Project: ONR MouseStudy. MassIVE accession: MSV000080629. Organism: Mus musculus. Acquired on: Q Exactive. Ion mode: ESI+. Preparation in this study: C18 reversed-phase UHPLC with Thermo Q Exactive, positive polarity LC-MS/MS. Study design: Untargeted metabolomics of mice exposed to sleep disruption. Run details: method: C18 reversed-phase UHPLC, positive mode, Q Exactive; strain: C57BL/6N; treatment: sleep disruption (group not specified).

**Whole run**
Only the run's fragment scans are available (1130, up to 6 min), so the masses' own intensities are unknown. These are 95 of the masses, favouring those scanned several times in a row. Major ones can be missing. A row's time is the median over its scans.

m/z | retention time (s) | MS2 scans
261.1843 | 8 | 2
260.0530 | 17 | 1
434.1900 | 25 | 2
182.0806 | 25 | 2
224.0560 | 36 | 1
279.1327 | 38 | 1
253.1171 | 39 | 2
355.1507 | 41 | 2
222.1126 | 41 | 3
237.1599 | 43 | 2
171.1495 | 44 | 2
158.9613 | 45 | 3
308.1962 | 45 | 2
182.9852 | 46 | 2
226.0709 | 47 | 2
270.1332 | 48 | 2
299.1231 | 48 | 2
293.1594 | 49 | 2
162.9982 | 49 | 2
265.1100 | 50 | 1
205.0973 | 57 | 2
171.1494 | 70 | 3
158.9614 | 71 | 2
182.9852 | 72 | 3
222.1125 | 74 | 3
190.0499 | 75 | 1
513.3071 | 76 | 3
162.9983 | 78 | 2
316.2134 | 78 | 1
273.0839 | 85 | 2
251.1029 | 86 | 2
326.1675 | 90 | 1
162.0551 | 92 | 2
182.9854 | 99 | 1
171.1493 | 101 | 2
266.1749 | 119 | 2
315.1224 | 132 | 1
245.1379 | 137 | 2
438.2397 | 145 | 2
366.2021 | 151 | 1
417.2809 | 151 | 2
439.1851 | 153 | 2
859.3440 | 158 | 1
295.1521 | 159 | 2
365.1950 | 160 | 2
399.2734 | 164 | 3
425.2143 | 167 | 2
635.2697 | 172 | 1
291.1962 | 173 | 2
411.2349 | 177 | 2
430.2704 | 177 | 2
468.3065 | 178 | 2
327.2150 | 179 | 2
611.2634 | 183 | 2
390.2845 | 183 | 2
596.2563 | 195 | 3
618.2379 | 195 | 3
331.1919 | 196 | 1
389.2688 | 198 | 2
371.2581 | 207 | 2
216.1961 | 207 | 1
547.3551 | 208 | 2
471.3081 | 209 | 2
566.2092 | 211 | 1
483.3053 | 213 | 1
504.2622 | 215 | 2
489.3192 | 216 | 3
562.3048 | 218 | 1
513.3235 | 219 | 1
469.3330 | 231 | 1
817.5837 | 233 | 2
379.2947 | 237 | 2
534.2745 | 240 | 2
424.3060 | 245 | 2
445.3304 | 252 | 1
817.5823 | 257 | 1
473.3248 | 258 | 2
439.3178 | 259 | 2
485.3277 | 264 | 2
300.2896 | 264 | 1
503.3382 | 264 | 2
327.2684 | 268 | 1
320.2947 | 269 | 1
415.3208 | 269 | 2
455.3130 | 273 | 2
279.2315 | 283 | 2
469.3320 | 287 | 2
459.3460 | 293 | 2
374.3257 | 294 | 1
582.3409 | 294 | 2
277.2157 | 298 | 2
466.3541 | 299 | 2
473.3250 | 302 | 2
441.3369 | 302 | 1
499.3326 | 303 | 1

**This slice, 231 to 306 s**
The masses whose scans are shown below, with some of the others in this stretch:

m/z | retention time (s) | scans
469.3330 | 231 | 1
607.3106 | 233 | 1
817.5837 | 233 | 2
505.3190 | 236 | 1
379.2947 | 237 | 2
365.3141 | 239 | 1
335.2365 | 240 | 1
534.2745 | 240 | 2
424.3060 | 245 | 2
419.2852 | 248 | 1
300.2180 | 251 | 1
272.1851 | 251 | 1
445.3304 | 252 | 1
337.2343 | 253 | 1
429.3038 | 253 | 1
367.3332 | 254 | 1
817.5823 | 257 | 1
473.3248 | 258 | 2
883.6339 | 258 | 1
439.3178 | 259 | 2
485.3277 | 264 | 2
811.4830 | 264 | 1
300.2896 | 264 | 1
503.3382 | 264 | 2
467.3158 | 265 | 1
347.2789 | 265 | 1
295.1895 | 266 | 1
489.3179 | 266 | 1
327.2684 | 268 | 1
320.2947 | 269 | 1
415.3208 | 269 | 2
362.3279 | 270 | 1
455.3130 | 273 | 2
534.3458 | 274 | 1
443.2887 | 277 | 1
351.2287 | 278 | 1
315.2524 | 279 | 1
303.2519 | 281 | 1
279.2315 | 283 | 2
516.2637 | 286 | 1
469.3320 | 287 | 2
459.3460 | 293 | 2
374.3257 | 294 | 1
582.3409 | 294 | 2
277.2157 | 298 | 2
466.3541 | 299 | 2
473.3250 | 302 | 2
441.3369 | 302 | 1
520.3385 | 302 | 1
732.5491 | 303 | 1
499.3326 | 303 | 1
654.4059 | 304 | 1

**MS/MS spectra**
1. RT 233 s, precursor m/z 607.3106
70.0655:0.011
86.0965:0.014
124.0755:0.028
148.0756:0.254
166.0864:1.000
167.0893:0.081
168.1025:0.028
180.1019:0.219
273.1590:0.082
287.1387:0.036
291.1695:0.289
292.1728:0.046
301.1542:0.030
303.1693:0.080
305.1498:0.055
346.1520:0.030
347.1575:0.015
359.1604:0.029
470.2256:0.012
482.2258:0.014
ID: Likely formula C33H42N4O7 ([M+H]+, ion C33H43N4O7+). Likely class: Tetrapyrroles and derivatives.
Peak formulas, by exact mass: 305.1498 C16H21N2O4+; 303.1693 C17H23N2O3+; 291.1695 C16H23N2O3+; 273.1590 C16H21N2O2+; 180.1019 C10H14NO2+; 166.0864 C9H12NO2+; 148.0756 C9H10NO+

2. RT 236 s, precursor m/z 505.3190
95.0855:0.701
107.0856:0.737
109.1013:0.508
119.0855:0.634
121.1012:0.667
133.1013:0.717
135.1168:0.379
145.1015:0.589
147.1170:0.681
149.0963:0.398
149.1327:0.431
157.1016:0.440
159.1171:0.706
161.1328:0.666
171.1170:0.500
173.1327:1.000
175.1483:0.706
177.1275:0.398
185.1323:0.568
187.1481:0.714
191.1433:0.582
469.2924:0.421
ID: Likely formula C29H44O7 ([M+H]+, ion C29H45O7+).
Peak formulas, by exact mass: 469.2924 C29H41O5+ loss of 2 H2O; 191.1433 C13H19O+; 187.1481 C14H19+; 185.1323 C14H17+; 177.1275 C12H17O+; 175.1483 C13H19+; 173.1327 C13H17+; 171.1170 C13H15+; 161.1328 C12H17+; 159.1171 C12H15+; 157.1016 C12H13+; 149.1327 C11H17+; 149.0963 C10H13O+; 147.1170 C11H15+; 145.1015 C11H13+; 135.1168 C10H15+; 133.1013 C10H13+; 119.0855 C9H11+; 109.1013 C8H13+; 107.0856 C8H11+; 95.0855 C7H11+

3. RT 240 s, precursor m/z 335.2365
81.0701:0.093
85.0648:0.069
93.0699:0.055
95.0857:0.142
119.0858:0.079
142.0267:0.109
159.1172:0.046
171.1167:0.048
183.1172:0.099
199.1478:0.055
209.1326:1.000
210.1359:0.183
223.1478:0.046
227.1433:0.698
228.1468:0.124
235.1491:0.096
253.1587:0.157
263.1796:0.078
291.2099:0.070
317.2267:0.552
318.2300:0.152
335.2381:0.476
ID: Ion formula probably C24H31O+.
Peak formulas, by exact mass: 335.2381 C24H31O+ (precursor); 317.2267 C24H29+ loss of H2O; 291.2099 C22H27+ loss of C2H4O; 263.1796 C20H23+ loss of C4H8O; 253.1587 C18H21O+ loss of C6H10; 235.1491 C18H19+; 227.1433 C16H19O+; 223.1478 C17H19+; 209.1326 C16H17+; 199.1478 C15H19+; 183.1172 C14H15+; 171.1167 C13H15+; 159.1172 C12H15+; 119.0858 C9H11+; 95.0857 C7H11+; 93.0699 C7H9+; 85.0648 C5H9O+; 81.0701 C6H9+

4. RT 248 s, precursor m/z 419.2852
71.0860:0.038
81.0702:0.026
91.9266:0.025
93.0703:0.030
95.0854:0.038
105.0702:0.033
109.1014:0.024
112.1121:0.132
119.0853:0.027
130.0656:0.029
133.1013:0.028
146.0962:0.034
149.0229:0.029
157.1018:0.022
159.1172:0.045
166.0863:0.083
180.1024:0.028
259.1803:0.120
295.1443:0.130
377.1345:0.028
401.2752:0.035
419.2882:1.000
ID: Mass differences fit H2O to 401.2752. By mass alone: 159.1172 C12H15+, 157.1018 C12H13+, 146.0962 C10H12N+, 133.1013 C10H13+, 130.0656 C9H8N+, 119.0853 C9H11+, 112.1121 C7H14N+, 109.1014 C8H13+, 105.0702 C8H9+, 95.0854 C7H11+, 93.0703 C7H9+, 81.0702 C6H9+, 71.0860 C5H11+. Commonly read as 130.0656 (indole methylene), though other structures fit. Formula: undetermined. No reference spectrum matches.

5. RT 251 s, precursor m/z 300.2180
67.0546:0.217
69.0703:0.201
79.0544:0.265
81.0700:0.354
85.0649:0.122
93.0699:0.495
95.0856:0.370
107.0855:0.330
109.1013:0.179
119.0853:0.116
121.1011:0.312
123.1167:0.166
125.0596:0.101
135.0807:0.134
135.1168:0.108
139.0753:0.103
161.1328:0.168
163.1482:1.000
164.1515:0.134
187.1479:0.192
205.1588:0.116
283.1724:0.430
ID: Likely formula C16H26O4 ([M+NH4]+, ion C16H30NO4+). A better scan would help confirm this.
Peak formulas, by exact mass: 205.1588 C14H21O+; 187.1479 C14H19+; 163.1482 C12H19+; 161.1328 C12H17+; 139.0753 C8H11O2+; 135.1168 C10H15+; 135.0807 C9H11O+; 125.0596 C7H9O2+; 123.1167 C9H15+; 119.0853 C9H11+; 109.1013 C8H13+; 107.0855 C8H11+; 95.0856 C7H11+; 93.0699 C7H9+; 85.0649 C5H9O+; 81.0700 C6H9+; 79.0544 C6H7+; 69.0703 C5H9+; 67.0546 C5H7+

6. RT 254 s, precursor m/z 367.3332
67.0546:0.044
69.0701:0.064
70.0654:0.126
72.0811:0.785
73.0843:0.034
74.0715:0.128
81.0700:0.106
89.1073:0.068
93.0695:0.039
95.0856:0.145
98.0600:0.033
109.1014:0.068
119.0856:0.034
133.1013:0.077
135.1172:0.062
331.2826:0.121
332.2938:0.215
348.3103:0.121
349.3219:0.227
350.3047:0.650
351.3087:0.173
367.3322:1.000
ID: Ion formula C22H43N2O2+; adduct and structure open.
Peak formulas, by exact mass: 367.3322 C22H43N2O2+ (precursor); 350.3047 C22H40NO2+ loss of NH3; 349.3219 C22H41N2O+ loss of H2O; 332.2938 C22H38NO+ loss of H2O + NH3; 135.1172 C10H15+; 133.1013 C10H13+; 119.0856 C9H11+; 109.1014 C8H13+; 98.0600 C5H8NO+; 95.0856 C7H11+; 93.0695 C7H9+; 89.1073 C4H13N2+; 81.0700 C6H9+; 72.0811 C4H10N+; 70.0654 C4H8N+; 69.0701 C5H9+; 67.0546 C5H7+

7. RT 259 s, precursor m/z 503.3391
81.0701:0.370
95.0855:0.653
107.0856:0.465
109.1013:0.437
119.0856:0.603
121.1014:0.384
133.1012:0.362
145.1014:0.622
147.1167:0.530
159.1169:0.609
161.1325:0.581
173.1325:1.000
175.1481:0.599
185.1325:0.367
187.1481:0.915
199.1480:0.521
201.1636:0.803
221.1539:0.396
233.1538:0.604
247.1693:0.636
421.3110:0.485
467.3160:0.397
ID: Tentative: ilexgeninA (C30H46O6, [M+H]+), CC1CCC2(C(=O)O)CCC3(C)C(=CCC4C5(C)CCC(O)C(C)(C(=O)O)C5CCC43C)C2C1(C)O, or a close isomer. (Prenol lipids).
Peak formulas, by exact mass: 467.3160 C30H43O4+ loss of 2 H2O; 421.3110 C29H41O2+; 247.1693 C16H23O2+; 221.1539 C14H21O2+; 201.1636 C15H21+; 199.1480 C15H19+; 187.1481 C14H19+; 185.1325 C14H17+; 175.1481 C13H19+; 173.1325 C13H17+; 161.1325 C12H17+; 159.1169 C12H15+; 147.1167 C11H15+; 145.1014 C11H13+; 133.1012 C10H13+; 119.0856 C9H11+; 109.1013 C8H13+; 107.0856 C8H11+; 95.0855 C7H11+; 81.0701 C6H9+

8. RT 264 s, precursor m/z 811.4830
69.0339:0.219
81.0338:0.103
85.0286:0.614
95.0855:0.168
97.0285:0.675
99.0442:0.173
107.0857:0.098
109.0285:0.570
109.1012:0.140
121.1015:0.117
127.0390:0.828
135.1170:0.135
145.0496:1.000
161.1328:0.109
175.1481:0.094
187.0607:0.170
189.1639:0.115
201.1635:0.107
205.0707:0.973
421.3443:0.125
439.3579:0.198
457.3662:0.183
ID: Likely formula C43H70O14 ([M+H]+, ion C43H71O14+). Likely class: Prenol lipids.
Peak formulas, by exact mass: 457.3662 C30H49O3+; 439.3579 C30H47O2+; 421.3443 C30H45O+; 205.0707 C8H13O6+; 201.1635 C15H21+; 189.1639 C14H21+; 187.0607 C8H11O5+; 175.1481 C13H19+; 161.1328 C12H17+; 145.0496 C6H9O4+; 135.1170 C10H15+; 127.0390 C6H7O3+; 109.1012 C8H13+; 109.0285 C6H5O2+; 107.0857 C8H11+; 99.0442 C5H7O2+; 97.0285 C5H5O2+; 95.0855 C7H11+; 85.0286 C4H5O2+; 81.0338 C5H5O+; 69.0339 C4H5O+

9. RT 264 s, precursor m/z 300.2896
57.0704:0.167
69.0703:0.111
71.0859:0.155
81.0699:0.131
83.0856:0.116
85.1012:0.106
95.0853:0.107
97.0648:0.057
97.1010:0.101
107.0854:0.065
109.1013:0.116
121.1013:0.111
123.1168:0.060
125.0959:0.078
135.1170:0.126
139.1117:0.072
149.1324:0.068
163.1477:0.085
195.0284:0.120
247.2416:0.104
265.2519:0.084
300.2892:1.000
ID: Ion formula C18H38NO2+; adduct and structure open.
Structure candidates for C18H37NO2 [M+H]+, most likely first: 10-aminooctadecanoic acid, CCCCCCCCC(N)CCCCCCCCC(=O)O, p=0.07; 9-aminooctadecanoic acid, CCCCCCCCCC(N)CCCCCCCC(=O)O, p=0.05; none of these, p=0.88
Peak formulas, by exact mass: 300.2892 C18H38NO2+ (precursor); 265.2519 C18H33O+ loss of H2O + NH3; 247.2416 C18H31+ loss of 2 H2O + NH3; 163.1477 C12H19+; 149.1324 C11H17+; 139.1117 C9H15O+; 135.1170 C10H15+; 125.0959 C8H13O+; 123.1168 C9H15+; 109.1013 C8H13+; 107.0854 C8H11+; 97.1010 C7H13+; 97.0648 C6H9O+; 95.0853 C7H11+; 85.1012 C6H13+; 83.0856 C6H11+; 81.0699 C6H9+; 71.0859 C5H11+; 69.0703 C5H9+; 57.0704 C4H9+

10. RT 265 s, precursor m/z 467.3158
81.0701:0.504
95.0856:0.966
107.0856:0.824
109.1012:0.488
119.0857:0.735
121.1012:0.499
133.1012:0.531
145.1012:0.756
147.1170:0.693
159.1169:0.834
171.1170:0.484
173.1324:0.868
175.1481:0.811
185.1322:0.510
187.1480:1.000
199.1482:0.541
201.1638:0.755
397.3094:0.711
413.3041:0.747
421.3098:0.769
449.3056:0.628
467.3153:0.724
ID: Comes out with scan 7, and the two masses fit one molecule, C30H46O6, as [M+H]+ there and [M+H-2H2O]+ here. That would make the ion C30H43O4+.
Peak formulas, by exact mass: 467.3153 C30H43O4+ (precursor); 449.3056 C30H41O3+ loss of H2O; 421.3098 C29H41O2+ loss of CH2O2; 201.1638 C15H21+; 199.1482 C15H19+; 187.1480 C14H19+; 185.1322 C14H17+; 175.1481 C13H19+; 173.1324 C13H17+; 171.1170 C13H15+; 159.1169 C12H15+; 147.1170 C11H15+; 145.1012 C11H13+; 133.1012 C10H13+; 119.0857 C9H11+; 109.1012 C8H13+; 107.0856 C8H11+; 95.0856 C7H11+; 81.0701 C6H9+

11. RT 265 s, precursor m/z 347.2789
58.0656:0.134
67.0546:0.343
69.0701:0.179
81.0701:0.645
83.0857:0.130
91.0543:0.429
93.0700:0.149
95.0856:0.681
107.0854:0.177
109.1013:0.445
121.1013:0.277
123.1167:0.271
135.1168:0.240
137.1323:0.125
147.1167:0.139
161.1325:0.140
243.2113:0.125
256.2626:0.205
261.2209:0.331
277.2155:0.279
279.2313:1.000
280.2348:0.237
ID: Likely formula C19H38O5 ([M+H]+, ion C19H39O5+). Likely class: Fatty Acyls.
Structure candidates for C19H38O5 [M+H]+, most likely first: methyl 9,10,18-trihydroxyoctadecanoate, COC(=O)CCCCCCCC(O)C(O)CCCCCCCCO, p=0.04; 9,18-dihydroxy-10-methoxyoctadecanoic acid, COC(CCCCCCCCO)C(O)CCCCCCCC(=O)O, p=0.04; 10,18-dihydroxy-9-methoxyoctadecanoic acid, COC(CCCCCCCC(=O)O)C(O)CCCCCCCCO, p=0.04; none of these, p=0.88
Peak formulas, by exact mass: 279.2313 C18H31O2+; 277.2155 C18H29O2+; 261.2209 C18H29O+; 243.2113 C18H27+; 161.1325 C12H17+; 147.1167 C11H15+; 137.1323 C10H17+; 135.1168 C10H15+; 123.1167 C9H15+; 109.1013 C8H13+; 107.0854 C8H11+; 95.0856 C7H11+; 93.0700 C7H9+; 91.0543 C7H7+; 83.0857 C6H11+; 81.0701 C6H9+; 69.0701 C5H9+; 67.0546 C5H7+

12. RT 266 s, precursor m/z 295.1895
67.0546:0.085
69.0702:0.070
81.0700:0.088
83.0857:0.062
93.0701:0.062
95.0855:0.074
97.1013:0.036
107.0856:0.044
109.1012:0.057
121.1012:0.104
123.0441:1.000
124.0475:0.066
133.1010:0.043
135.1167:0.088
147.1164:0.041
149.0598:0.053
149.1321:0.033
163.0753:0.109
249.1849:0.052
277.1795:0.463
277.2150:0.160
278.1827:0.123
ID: Likely formula C17H26O4 ([M+H]+, ion C17H27O4+).
Structure candidates for C17H26O4 [M+H]+, most likely first: O=C(O)CCCCCCCCCCc1cc(O)cc(O)c1 (in silico), p=0.20; 11-(3,4-dihydroxyphenyl)undecanoic acid, O=C(O)CCCCCCCCCCc1ccc(O)c(O)c1, p=0.04; none of these, p=0.76
Peak formulas, by exact mass: 277.1795 C17H25O3+ loss of H2O; 249.1849 C16H25O2+ loss of CH2O2; 163.0753 C10H11O2+; 149.0598 C9H9O2+; 147.1164 C11H15+; 135.1167 C10H15+; 133.1010 C10H13+; 123.0441 C7H7O2+; 109.1012 C8H13+; 107.0856 C8H11+; 95.0855 C7H11+; 93.0701 C7H9+; 83.0857 C6H11+; 81.0700 C6H9+; 69.0702 C5H9+; 67.0546 C5H7+

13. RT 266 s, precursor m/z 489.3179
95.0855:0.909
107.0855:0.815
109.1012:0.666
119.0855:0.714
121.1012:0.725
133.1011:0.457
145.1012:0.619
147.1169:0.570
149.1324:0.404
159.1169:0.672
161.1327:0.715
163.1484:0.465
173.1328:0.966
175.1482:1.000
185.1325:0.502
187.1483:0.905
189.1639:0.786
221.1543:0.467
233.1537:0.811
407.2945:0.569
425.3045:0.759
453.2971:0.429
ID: Level 3: related to the [M+H]+ ion of ilexgeninA, CC1CCC2(C(=O)O)CCC3(C)C(=CCC4C5(C)CCC(O)C(C)(C(=O)O)C5CCC43C)C2C1(C)O, with -CH2 (-14.0157 Da). Likely C29H44O6, observed as [M+H]+. Treat the relationship as a lead only.
Peak formulas, by exact mass: 425.3045 C28H41O3+ loss of CH2O2 + H2O; 407.2945 C28H39O2+; 233.1537 C15H21O2+; 221.1543 C14H21O2+; 189.1639 C14H21+; 187.1483 C14H19+; 185.1325 C14H17+; 175.1482 C13H19+; 173.1328 C13H17+; 163.1484 C12H19+; 161.1327 C12H17+; 159.1169 C12H15+; 149.1324 C11H17+; 147.1169 C11H15+; 145.1012 C11H13+; 133.1011 C10H13+; 119.0855 C9H11+; 109.1012 C8H13+; 107.0855 C8H11+; 95.0855 C7H11+

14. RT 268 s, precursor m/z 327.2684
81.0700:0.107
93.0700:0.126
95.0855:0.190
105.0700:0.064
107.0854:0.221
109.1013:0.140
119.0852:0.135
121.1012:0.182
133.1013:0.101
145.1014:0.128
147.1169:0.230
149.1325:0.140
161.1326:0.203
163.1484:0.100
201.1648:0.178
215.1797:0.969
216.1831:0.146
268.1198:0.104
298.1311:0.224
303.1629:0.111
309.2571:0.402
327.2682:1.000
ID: Ion formula C23H35O+; adduct and structure open. Likely class: Steroids and steroid derivatives.
Peak formulas, by exact mass: 327.2682 C23H35O+ (precursor); 309.2571 C23H33+ loss of H2O; 215.1797 C16H23+; 201.1648 C15H21+; 163.1484 C12H19+; 161.1326 C12H17+; 149.1325 C11H17+; 147.1169 C11H15+; 145.1014 C11H13+; 133.1013 C10H13+; 119.0852 C9H11+; 109.1013 C8H13+; 107.0854 C8H11+; 105.0700 C8H9+; 95.0855 C7H11+; 93.0700 C7H9+; 81.0700 C6H9+

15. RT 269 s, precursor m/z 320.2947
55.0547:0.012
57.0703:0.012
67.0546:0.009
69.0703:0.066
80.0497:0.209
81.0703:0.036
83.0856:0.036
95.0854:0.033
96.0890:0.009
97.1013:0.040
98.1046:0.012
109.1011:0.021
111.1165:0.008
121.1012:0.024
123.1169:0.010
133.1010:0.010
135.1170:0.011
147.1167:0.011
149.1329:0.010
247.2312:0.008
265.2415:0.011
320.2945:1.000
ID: Ion formula C21H38NO+; adduct and structure open.
Peak formulas, by exact mass: 320.2945 C21H38NO+ (precursor); 149.1329 C11H17+; 147.1167 C11H15+; 135.1170 C10H15+; 133.1010 C10H13+; 123.1169 C9H15+; 109.1011 C8H13+; 97.1013 C7H13+; 95.0854 C7H11+; 83.0856 C6H11+; 81.0703 C6H9+; 80.0497 C5H6N+; 69.0703 C5H9+; 67.0546 C5H7+; 57.0703 C4H9+; 55.0547 C4H7+

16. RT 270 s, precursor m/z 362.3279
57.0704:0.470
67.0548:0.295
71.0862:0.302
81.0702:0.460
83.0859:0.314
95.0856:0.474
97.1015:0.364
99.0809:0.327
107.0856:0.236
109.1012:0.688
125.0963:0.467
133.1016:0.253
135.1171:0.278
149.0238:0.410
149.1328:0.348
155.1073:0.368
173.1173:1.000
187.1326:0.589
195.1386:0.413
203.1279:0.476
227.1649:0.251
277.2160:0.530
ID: By mass alone: 155.1073 C9H15O2+, 149.1328 C11H17+, 135.1171 C10H15+, 133.1016 C10H13+, 109.1012 C8H13+, 107.0856 C8H11+, 99.0809 C6H11O+, 97.1015 C7H13+, 95.0856 C7H11+, 83.0859 C6H11+, 81.0702 C6H9+, 71.0862 C5H11+, 67.0548 C5H7+, 57.0704 C4H9+. Candidate ion formulas, none certain: C20H44NO4+ 0.33. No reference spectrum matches.

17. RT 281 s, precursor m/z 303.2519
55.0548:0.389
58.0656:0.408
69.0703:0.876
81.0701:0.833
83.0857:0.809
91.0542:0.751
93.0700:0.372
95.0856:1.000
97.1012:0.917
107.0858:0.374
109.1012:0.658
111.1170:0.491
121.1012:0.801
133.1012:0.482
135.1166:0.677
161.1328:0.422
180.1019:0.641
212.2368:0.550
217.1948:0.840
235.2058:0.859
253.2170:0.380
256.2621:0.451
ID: Likely formula C17H34O4 ([M+H]+, ion C17H35O4+). A better scan would help confirm this.
Structure candidates for C17H34O4 [M+H]+, most likely first: methyl 10,16-dihydroxyhexadecanoate, COC(=O)CCCCCCCCC(O)CCCCCCO, p=0.23; methyl 9,16-dihydroxyhexadecanoate, COC(=O)CCCCCCCC(O)CCCCCCCO, p=0.11; methyl 7,16-dihydroxyhexadecanoate, COC(=O)CCCCCC(O)CCCCCCCCCO, p=0.03; methyl 8,16-dihydroxyhexadecanoate, COC(=O)CCCCCCC(O)CCCCCCCCO, p=0.03; none of these, p=0.60
Peak formulas, by exact mass: 253.2170 C16H29O2+; 235.2058 C16H27O+; 217.1948 C16H25+; 161.1328 C12H17+; 135.1166 C10H15+; 133.1012 C10H13+; 111.1170 C8H15+; 109.1012 C8H13+; 107.0858 C8H11+; 97.1012 C7H13+; 95.0856 C7H11+; 93.0700 C7H9+; 91.0542 C7H7+; 83.0857 C6H11+; 81.0701 C6H9+; 69.0703 C5H9+; 55.0548 C4H7+

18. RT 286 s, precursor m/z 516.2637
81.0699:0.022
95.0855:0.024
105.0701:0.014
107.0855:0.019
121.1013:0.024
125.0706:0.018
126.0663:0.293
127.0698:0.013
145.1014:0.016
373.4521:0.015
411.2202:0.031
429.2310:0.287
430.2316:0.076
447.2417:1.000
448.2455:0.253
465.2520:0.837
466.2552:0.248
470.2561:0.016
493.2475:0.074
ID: Formula: undetermined. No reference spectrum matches.

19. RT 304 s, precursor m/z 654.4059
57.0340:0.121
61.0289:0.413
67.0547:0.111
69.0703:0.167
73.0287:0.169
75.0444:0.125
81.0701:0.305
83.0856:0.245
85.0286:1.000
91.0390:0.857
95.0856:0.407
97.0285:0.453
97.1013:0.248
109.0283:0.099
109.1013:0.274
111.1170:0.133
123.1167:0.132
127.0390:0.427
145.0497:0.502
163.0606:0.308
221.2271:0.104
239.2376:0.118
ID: Ion formula probably C31H60NO13+.
Structure candidates for C31H56O13 [M+NH4]+, most likely first: COC(=O)CCCCCCCC=CCCCCCCC(C)OC1OC(CO)C(O)C(O)C1OC1OC(CO)C(O)C(O)C1O, p=0.11; none of these, p=0.89
Peak formulas, by exact mass: 239.2376 C16H31O+; 221.2271 C16H29+; 163.0606 C6H11O5+; 145.0497 C6H9O4+; 127.0390 C6H7O3+; 123.1167 C9H15+; 111.1170 C8H15+; 109.1013 C8H13+; 109.0283 C6H5O2+; 97.1013 C7H13+; 97.0285 C5H5O2+; 95.0856 C7H11+; 91.0390 C3H7O3+; 85.0286 C4H5O2+; 83.0856 C6H11+; 81.0701 C6H9+; 75.0444 C3H7O2+; 73.0287 C3H5O2+; 69.0703 C5H9+; 67.0547 C5H7+; 61.0289 C2H5O2+; 57.0340 C3H5O+

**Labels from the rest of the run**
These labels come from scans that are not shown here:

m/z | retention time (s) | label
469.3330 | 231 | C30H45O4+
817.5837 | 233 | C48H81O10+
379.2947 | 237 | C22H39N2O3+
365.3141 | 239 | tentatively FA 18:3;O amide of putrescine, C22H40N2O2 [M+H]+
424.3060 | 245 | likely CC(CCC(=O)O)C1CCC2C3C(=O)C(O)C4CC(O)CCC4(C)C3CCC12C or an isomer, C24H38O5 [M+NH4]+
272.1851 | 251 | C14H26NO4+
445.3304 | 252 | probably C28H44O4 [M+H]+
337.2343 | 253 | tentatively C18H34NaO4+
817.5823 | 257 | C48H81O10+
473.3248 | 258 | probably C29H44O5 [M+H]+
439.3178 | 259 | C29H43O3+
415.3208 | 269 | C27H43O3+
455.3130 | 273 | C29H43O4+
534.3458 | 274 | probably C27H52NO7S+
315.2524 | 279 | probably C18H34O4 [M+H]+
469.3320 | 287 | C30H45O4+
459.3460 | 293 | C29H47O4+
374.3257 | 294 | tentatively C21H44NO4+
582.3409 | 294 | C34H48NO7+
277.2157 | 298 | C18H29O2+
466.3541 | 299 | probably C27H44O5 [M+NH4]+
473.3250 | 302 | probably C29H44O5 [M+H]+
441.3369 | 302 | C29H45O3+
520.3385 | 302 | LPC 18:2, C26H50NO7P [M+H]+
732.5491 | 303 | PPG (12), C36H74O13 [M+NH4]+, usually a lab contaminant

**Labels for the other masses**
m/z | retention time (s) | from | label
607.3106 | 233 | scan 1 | probably C33H42N4O7 [M+H]+
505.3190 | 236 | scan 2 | probably C29H44O7 [M+H]+
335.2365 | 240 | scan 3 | tentatively C24H31O+
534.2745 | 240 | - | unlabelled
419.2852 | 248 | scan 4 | unlabelled
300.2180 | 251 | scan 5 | probably C16H26O4 [M+NH4]+
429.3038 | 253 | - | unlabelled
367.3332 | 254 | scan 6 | C22H43N2O2+
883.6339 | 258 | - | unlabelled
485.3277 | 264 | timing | probably [M+H-H2O]+ of the molecule that gives 503.3382 (tentatively ilexgeninA or an isomer)
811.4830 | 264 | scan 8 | probably C43H70O14 [M+H]+
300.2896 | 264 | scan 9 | C18H38NO2+
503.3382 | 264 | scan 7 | tentatively ilexgeninA or an isomer, C30H46O6 [M+H]+
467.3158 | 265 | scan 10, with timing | probably [M+H-2H2O]+ of the molecule that gives 503.3382 (tentatively ilexgeninA or an isomer)
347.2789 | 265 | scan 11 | probably C19H38O5 [M+H]+
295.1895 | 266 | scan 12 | probably C17H26O4 [M+H]+
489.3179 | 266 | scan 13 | probably C29H44O6 [M+H]+
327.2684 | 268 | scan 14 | C23H35O+
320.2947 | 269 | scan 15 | C21H38NO+
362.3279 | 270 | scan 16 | unlabelled
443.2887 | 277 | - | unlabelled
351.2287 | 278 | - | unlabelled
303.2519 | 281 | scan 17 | probably C17H34O4 [M+H]+
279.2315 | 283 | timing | probably [M+H-2H2O]+ of the molecule that gives 315.2524 (C18H34O4)
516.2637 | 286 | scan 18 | unlabelled
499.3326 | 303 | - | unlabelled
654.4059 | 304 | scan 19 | tentatively C31H60NO13+

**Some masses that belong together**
- At 264 s, 3 masses probably come from one molecule, tentatively ilexgeninA or an isomer (C30H46O6): 503.3382 [M+H]+, 485.3277 [M+H-H2O]+ and 467.3158 [M+H-2H2O]+.
- At 279 s, 2 masses probably come from one molecule, C18H34O4: 315.2524 [M+H]+ and 279.2315 [M+H-2H2O]+.